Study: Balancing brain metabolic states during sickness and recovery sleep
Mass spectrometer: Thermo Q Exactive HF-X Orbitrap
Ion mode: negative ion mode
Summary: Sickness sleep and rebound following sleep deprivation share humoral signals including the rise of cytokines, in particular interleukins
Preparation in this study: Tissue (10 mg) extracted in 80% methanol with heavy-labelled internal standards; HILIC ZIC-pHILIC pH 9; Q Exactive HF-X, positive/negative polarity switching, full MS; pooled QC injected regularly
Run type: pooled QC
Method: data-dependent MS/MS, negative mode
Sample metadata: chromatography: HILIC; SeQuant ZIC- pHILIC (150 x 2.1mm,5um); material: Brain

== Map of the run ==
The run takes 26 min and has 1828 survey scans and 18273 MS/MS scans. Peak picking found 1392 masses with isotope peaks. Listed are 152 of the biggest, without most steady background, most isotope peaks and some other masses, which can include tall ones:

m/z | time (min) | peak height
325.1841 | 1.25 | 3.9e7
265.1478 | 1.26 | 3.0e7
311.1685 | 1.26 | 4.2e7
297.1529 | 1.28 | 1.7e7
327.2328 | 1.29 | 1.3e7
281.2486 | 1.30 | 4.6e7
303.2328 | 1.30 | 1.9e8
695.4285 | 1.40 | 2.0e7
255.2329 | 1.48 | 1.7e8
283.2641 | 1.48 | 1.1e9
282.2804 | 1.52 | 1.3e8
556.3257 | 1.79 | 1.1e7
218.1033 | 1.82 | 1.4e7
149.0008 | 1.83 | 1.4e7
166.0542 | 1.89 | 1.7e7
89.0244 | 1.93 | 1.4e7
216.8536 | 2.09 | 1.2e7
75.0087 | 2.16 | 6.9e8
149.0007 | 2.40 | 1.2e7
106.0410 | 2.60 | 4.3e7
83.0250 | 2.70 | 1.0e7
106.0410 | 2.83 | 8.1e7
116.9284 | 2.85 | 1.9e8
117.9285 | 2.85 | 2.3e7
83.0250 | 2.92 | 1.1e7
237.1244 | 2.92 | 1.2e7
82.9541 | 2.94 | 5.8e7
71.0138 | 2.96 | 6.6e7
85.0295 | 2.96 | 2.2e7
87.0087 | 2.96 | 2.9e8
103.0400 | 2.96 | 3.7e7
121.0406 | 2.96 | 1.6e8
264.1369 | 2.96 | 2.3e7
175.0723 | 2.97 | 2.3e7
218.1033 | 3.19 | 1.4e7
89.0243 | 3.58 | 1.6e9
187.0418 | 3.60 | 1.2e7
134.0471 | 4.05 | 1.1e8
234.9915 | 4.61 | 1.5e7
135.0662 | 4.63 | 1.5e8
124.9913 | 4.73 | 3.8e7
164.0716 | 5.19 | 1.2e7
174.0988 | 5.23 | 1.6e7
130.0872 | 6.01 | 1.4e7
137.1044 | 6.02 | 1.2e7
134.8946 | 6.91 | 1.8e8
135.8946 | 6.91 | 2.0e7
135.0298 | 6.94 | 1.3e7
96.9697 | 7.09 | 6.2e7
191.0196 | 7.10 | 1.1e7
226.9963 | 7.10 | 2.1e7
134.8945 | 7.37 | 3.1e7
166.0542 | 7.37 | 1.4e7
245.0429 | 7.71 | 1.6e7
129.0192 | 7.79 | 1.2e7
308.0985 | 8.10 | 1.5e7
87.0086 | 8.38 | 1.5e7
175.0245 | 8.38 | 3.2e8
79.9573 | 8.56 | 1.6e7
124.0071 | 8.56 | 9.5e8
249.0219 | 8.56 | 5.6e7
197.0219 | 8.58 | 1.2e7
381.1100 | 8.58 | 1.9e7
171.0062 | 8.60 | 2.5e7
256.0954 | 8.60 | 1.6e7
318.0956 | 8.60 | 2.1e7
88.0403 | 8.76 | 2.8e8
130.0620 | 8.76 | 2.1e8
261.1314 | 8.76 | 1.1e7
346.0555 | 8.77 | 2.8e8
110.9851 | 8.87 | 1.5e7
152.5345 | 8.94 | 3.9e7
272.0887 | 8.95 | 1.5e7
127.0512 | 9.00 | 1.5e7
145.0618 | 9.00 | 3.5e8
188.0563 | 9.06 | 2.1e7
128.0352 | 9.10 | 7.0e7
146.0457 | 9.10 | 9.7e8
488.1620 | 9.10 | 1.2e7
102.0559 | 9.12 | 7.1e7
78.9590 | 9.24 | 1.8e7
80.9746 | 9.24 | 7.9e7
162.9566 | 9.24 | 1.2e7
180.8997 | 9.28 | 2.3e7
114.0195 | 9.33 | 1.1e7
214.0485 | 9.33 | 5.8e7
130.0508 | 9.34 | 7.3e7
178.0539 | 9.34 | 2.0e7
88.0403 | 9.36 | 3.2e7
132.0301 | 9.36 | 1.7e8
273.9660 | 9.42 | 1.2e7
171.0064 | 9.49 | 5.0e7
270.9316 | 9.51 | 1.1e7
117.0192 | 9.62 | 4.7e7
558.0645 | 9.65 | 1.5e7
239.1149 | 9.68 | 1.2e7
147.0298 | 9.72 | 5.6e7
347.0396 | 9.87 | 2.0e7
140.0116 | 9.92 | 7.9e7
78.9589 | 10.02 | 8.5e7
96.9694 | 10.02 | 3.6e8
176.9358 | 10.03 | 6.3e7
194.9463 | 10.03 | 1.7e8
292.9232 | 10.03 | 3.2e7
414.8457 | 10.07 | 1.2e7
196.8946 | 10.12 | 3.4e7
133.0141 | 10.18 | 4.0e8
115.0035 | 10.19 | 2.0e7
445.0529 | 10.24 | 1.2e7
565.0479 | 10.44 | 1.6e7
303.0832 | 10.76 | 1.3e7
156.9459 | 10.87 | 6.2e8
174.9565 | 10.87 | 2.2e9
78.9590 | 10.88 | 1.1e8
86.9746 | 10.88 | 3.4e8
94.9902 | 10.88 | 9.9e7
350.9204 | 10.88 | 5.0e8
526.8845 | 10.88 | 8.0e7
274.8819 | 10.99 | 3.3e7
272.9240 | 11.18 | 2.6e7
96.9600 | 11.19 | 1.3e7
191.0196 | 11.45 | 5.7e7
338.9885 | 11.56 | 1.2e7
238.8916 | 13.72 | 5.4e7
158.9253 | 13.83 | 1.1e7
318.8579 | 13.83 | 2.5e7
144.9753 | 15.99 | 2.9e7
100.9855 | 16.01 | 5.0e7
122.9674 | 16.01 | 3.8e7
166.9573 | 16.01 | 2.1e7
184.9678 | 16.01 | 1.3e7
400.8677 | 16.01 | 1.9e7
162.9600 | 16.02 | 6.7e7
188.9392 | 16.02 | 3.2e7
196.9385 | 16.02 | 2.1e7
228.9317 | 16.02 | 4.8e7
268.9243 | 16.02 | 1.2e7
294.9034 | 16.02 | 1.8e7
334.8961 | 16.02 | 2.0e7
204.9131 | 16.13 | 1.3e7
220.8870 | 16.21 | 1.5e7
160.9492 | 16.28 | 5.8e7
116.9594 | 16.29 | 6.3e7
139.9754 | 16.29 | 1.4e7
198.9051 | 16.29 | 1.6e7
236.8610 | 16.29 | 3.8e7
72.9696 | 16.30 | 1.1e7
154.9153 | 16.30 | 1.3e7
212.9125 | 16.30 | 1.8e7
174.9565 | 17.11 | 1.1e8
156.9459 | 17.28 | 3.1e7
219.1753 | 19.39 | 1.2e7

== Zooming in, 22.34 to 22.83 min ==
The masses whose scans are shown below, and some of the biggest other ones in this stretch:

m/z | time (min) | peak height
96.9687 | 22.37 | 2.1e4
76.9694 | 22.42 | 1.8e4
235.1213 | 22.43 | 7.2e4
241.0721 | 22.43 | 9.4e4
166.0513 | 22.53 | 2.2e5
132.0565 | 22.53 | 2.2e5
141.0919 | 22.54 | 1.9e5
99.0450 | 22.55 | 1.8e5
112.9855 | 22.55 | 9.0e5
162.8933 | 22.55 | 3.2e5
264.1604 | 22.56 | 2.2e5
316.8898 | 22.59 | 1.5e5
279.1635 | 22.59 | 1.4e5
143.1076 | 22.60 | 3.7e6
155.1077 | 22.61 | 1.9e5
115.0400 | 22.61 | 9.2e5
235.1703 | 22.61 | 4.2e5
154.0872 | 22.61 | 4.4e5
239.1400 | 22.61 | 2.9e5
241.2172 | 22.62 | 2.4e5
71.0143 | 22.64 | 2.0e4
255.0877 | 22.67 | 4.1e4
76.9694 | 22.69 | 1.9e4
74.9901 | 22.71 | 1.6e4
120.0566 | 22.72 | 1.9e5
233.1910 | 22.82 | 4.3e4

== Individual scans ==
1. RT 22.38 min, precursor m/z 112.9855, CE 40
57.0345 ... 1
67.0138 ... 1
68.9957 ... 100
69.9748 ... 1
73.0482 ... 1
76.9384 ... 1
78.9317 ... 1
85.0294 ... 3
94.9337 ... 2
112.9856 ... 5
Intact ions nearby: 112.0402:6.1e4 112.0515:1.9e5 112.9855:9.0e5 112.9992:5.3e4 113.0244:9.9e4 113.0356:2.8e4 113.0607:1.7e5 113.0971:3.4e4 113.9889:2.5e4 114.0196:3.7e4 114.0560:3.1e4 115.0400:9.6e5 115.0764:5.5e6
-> [M-H]- of C2HF3O2, probably Trifluoroacetic acid, O=C(O)C(F)(F)F. (p = 0.82).
Candidates for C2HF3O2 [M-H]-, with the chance of each: Trifluoroacetic acid, O=C(O)C(F)(F)F 0.82; none of these 0.18
Peak formulas, by exact mass: 68.9957 CF3-; 112.9856 C2F3O2- precursor

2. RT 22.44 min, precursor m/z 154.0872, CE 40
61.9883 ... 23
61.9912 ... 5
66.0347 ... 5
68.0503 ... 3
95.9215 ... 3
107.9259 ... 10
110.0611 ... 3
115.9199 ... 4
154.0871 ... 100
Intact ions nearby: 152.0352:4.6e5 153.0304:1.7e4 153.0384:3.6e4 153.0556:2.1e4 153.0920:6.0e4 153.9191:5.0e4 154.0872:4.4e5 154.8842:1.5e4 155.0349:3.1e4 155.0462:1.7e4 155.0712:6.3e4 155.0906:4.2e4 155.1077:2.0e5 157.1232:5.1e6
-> Ion formula probably C8H12NO2-.

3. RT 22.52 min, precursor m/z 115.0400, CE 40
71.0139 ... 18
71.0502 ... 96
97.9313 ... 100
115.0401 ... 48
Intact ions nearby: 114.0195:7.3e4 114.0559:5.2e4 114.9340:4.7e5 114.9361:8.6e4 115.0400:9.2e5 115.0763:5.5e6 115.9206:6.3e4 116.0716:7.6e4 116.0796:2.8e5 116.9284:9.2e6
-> Likely formula C5H8O3 ([M-H]-, ion C5H7O3-). (p = 0.98) The spectrum may be mixed.
Candidates for C5H8O3 [M-H]-, with the chance of each: 5-oxopentanoate, O=CCCCC(=O)O 0.15; 4-hydroxypent-2-enoic acid, CC(O)C=CC(=O)O 0.07; 3-hydroxypent-3-enoic acid, CC=C(O)CC(=O)O 0.07; none of these 0.71
Peak formulas, by exact mass: 71.0139 C3H3O2-; 71.0502 C4H7O-; 115.0401 C5H7O3- precursor

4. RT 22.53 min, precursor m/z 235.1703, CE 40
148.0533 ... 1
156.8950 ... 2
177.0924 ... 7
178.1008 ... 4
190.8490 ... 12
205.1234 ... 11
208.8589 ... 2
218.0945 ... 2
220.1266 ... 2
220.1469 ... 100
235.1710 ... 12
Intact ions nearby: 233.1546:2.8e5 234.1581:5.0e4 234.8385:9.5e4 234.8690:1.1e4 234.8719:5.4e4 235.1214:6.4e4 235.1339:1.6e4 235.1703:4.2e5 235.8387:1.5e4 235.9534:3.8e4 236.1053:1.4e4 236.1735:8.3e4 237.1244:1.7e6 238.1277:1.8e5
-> Likely formula C15H24O2 ([M-H]-, ion C15H23O2-). (p = 1.00).
Candidates for C15H24O2 [M-H]-, with the chance of each: 2,6-di-tert-butyl-4-methoxyphenol, COc1cc(C(C)(C)C)c(O)c(C(C)(C)C)c1 0.31; 2,5-Di-tert-butyl-4-methoxyphenol, COc1cc(C(C)(C)C)c(O)cc1C(C)(C)C 0.16; none of these 0.53
Peak formulas, by exact mass: 177.0924 C11H13O2-; 205.1234 C13H17O2-; 220.1469 C14H20O2-•; 235.1710 C15H23O2- precursor

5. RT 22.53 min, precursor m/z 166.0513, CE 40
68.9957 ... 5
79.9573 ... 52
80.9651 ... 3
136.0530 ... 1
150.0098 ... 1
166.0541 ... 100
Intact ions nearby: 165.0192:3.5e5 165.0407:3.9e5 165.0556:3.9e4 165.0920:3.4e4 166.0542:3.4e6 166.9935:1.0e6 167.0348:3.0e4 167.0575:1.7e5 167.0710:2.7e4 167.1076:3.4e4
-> Likely formula C5H13NO3S ([M-H]-, ion C5H12NO3S-). (p = 0.82). Class: Organic sulfonic acids and derivatives.
Candidates for C5H13NO3S [M-H]-, with the chance of each: 5-aminopentane-1-sulfonic acid, NCCCCCS(=O)(=O)O 0.05; 2-(propylamino)ethanesulfonic acid, CCCNCCS(=O)(=O)O 0.05; 2-methyl-1-(methylamino)propane-1-sulfonic acid, CNC(C(C)C)S(=O)(=O)O 0.04; 3-amino-2-methylbutane-2-sulfonic acid, CC(N)C(C)(C)S(=O)(=O)O 0.04; none of these 0.82
Peak formulas, by exact mass: 80.9651 HO3S-; 166.0541 C5H12NO3S- precursor

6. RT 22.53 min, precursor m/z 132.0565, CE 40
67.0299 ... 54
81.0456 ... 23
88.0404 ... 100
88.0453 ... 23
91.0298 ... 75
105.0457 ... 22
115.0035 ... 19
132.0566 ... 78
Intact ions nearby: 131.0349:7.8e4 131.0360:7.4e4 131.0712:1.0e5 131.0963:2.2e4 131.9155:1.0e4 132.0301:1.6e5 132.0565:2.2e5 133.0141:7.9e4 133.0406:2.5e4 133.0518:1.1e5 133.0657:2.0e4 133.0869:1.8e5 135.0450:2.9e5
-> Likely formula C7H7N3 ([M-H]-, ion C7H6N3-).

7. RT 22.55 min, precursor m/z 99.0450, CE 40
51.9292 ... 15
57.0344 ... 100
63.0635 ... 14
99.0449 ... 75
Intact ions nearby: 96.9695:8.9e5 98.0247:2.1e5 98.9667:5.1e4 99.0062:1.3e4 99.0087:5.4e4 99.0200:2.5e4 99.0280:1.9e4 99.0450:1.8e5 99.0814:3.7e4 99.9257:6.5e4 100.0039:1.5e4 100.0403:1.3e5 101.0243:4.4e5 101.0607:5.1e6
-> Likely formula C5H8O2 ([M-H]-, ion C5H7O2-). (p = 0.91).
Candidates for C5H8O2 [M-H]-, with the chance of each: 4-hydroxy-3-penten-2-one, CC(=O)C=C(C)O 0.15; Acetylacetone, CC(=O)CC(C)=O 0.07; CCC(=O)C(C)=O 0.03; none of these 0.75
Peak formulas, by exact mass: 57.0344 C3H5O-; 99.0449 C5H7O2- precursor

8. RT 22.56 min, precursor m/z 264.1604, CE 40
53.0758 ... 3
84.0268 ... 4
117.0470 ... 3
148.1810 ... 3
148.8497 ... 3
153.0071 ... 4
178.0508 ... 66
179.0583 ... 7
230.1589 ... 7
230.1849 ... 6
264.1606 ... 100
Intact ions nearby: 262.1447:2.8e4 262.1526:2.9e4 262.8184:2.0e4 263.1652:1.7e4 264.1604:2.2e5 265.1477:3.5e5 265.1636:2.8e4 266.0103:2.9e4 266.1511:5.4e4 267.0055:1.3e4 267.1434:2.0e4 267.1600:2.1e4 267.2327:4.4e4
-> Likely formula C15H23NO3 ([M-H]-, ion C15H22NO3-). A better scan would help confirm this. (p = 0.73).
Peak formulas, by exact mass: 178.0508 C9H8NO3-; 179.0583 C9H9NO3-•; 264.1606 C15H22NO3- precursor

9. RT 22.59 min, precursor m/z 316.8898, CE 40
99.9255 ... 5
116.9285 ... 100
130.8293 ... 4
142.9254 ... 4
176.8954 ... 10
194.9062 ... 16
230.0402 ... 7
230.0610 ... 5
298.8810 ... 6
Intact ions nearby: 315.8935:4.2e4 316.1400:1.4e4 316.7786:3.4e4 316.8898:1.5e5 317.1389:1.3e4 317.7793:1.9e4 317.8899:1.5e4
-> Reads as inorganic or metal-containing ion. (p = 0.80)

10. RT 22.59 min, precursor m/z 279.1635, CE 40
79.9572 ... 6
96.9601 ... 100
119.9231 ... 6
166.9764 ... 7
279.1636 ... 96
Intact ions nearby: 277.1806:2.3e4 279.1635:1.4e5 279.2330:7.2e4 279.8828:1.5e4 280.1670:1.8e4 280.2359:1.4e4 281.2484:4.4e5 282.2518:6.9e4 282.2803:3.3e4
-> Ion formula probably C13H27O4S-. (p = 0.63). Class: Organic sulfuric acids and derivatives.
Candidates for C13H28O4S [M-H]-, with the chance of each: tridecyl hydrogen sulfate, CCCCCCCCCCCCCOS(=O)(=O)O 0.28; none of these 0.72
Peak formulas, by exact mass: 96.9601 HO4S-; 279.1636 C13H27O4S- precursor

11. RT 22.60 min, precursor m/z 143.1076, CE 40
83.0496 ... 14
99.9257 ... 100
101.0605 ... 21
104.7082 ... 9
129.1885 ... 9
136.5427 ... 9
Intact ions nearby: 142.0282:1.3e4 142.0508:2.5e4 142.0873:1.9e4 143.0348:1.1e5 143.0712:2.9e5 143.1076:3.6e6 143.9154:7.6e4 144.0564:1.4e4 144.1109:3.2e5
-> Likely formula C8H16O2 ([M-H]-, ion C8H15O2-). Some main peaks are unassigned, so the spectrum may be mixed.

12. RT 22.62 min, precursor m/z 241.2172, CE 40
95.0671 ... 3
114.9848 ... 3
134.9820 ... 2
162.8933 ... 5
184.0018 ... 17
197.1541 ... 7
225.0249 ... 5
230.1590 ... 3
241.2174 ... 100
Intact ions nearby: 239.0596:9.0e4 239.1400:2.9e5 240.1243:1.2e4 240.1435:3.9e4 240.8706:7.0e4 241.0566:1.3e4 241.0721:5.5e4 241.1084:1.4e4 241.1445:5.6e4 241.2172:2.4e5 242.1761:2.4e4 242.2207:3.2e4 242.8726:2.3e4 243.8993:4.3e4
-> Likely formula C15H30O2 ([M-H]-, ion C15H29O2-).

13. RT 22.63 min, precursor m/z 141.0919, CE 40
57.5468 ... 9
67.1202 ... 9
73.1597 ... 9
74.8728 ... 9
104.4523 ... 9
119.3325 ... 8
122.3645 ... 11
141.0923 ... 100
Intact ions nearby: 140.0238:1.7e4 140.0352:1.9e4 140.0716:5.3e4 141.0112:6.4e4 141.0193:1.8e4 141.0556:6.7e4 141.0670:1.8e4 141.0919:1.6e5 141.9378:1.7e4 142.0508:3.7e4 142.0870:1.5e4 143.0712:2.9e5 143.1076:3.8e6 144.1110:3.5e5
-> Ion formula C8H13O2-; adduct and structure open. Possibly formed in the source. The spectrum may be mixed.

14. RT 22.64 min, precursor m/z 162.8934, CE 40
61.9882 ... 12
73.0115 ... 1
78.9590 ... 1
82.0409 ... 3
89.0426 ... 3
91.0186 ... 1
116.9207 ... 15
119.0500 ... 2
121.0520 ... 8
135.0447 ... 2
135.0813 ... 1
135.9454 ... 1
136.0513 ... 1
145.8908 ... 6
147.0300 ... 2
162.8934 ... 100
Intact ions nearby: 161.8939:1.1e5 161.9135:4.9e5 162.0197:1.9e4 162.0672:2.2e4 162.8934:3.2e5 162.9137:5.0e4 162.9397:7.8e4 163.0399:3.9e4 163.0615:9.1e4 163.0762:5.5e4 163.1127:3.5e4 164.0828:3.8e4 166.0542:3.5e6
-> No confident match or formula. The spectrum may be mixed.

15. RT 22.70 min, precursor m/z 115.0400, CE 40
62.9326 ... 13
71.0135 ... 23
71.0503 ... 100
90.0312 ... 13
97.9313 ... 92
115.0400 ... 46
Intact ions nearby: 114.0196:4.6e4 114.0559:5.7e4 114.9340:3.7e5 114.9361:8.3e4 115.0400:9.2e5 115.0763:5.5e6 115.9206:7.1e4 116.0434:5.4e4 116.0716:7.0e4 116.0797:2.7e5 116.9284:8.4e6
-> Likely formula C5H8O3 ([M-H]-, ion C5H7O3-). (p = 0.95).
Peak formulas, by exact mass: 71.0135 C3H3O2-; 71.0503 C4H7O-; 115.0400 C5H7O3- precursor

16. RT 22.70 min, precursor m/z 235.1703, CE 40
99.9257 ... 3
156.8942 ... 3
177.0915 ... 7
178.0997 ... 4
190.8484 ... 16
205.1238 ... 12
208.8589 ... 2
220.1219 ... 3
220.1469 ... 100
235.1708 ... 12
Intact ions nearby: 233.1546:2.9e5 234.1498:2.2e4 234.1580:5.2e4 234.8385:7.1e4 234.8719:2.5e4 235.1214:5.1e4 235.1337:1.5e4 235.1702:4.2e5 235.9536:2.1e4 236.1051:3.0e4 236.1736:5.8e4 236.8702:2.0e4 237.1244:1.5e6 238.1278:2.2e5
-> Likely formula C15H24O2 ([M-H]-, ion C15H23O2-). (p = 1.00).
Candidates for C15H24O2 [M-H]-, with the chance of each: 2,6-di-tert-butyl-4-methoxyphenol, COc1cc(C(C)(C)C)c(O)c(C(C)(C)C)c1 0.31; 2,5-Di-tert-butyl-4-methoxyphenol, COc1cc(C(C)(C)C)c(O)cc1C(C)(C)C 0.16; none of these 0.53
Peak formulas, by exact mass: 177.0915 C11H13O2-; 205.1238 C13H17O2-; 220.1469 C14H20O2-•; 235.1708 C15H23O2- precursor

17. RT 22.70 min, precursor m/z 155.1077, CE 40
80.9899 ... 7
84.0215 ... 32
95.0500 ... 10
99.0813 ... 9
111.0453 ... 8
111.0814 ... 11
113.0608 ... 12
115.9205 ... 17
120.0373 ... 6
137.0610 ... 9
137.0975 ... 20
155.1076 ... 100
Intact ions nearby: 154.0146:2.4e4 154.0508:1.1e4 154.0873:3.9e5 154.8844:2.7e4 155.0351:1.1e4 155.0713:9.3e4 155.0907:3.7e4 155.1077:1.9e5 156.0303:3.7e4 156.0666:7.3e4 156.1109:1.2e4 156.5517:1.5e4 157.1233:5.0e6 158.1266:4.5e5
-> Likely formula C9H16O2 ([M-H]-, ion C9H15O2-). (p = 0.99).
Candidates for C9H16O2 [M-H]-, with the chance of each: 4-Hydroxynonenal, CCCCCC(O)C=CC=O 0.35; none of these 0.65
Peak formulas, by exact mass: 95.0500 C6H7O-; 99.0813 C6H11O-; 111.0453 C6H7O2-; 111.0814 C7H11O-; 113.0608 C6H9O2-; 137.0975 C9H13O-; 155.1076 C9H15O2- precursor

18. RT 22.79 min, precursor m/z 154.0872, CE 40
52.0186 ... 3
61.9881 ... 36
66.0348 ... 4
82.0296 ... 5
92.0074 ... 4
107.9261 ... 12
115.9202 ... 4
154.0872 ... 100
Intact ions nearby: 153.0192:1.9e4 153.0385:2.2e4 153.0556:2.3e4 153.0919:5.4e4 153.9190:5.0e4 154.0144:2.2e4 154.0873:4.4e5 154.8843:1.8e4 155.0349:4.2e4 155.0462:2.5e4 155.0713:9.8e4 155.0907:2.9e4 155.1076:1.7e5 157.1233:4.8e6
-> Ion formula probably C8H12NO2-.

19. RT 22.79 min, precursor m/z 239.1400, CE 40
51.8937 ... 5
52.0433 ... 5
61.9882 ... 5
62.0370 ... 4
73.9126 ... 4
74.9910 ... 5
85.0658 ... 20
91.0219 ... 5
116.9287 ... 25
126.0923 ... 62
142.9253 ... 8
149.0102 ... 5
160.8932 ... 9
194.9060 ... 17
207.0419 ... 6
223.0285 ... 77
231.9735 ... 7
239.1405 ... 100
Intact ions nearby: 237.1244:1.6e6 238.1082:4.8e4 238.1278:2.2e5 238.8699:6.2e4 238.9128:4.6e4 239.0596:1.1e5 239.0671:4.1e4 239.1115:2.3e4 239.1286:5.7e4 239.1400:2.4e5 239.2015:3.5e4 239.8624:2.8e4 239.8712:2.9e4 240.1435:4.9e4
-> Unknown. The spectrum may be mixed.

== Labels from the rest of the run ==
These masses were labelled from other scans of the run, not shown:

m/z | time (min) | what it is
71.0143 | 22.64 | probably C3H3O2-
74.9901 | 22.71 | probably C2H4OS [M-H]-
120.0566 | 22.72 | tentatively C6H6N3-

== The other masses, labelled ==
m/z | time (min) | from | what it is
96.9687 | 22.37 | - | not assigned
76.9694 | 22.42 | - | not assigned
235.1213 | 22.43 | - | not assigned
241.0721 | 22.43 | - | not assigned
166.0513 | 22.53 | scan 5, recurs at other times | probably C5H13NO3S [M-H]- (perhaps background, or a peak's tail)
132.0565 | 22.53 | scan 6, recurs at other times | probably C7H7N3 [M-H]- (perhaps background, or a peak's tail)
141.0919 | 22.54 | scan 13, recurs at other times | probably C8H13O2- (the spectrum may be mixed) (perhaps background, or a peak's tail)
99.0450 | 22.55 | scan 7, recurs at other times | probably C5H8O2 [M-H]- (perhaps background, or a peak's tail)
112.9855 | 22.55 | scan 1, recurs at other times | likely Trifluoroacetic acid, C2HF3O2 [M-H]-, usually a lab contaminant (perhaps background, or a peak's tail)
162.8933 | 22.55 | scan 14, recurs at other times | not assigned (perhaps background, or a peak's tail)
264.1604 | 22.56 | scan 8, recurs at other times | probably C15H23NO3 [M-H]- (perhaps background, or a peak's tail)
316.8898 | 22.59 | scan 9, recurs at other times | probably an inorganic or metal-containing ion (perhaps background, or a peak's tail)
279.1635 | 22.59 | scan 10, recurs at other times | tentatively C13H27O4S- (perhaps background, or a peak's tail)
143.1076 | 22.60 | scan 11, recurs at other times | probably C8H16O2 [M-H]- (the spectrum may be mixed) (perhaps background, or a peak's tail)
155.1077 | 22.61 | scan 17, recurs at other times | probably C9H16O2 [M-H]- (perhaps background, or a peak's tail)
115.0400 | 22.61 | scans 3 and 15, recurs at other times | probably C5H8O3 [M-H]- (the spectrum may be mixed) (perhaps background, or a peak's tail)
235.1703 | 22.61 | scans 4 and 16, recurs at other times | probably C15H24O2 [M-H]- (perhaps background, or a peak's tail)
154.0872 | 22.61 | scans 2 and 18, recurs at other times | tentatively C8H12NO2- (perhaps background, or a peak's tail)
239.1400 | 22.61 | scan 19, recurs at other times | not assigned (perhaps background, or a peak's tail)
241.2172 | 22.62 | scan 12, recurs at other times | probably C15H30O2 [M-H]- (perhaps background, or a peak's tail)
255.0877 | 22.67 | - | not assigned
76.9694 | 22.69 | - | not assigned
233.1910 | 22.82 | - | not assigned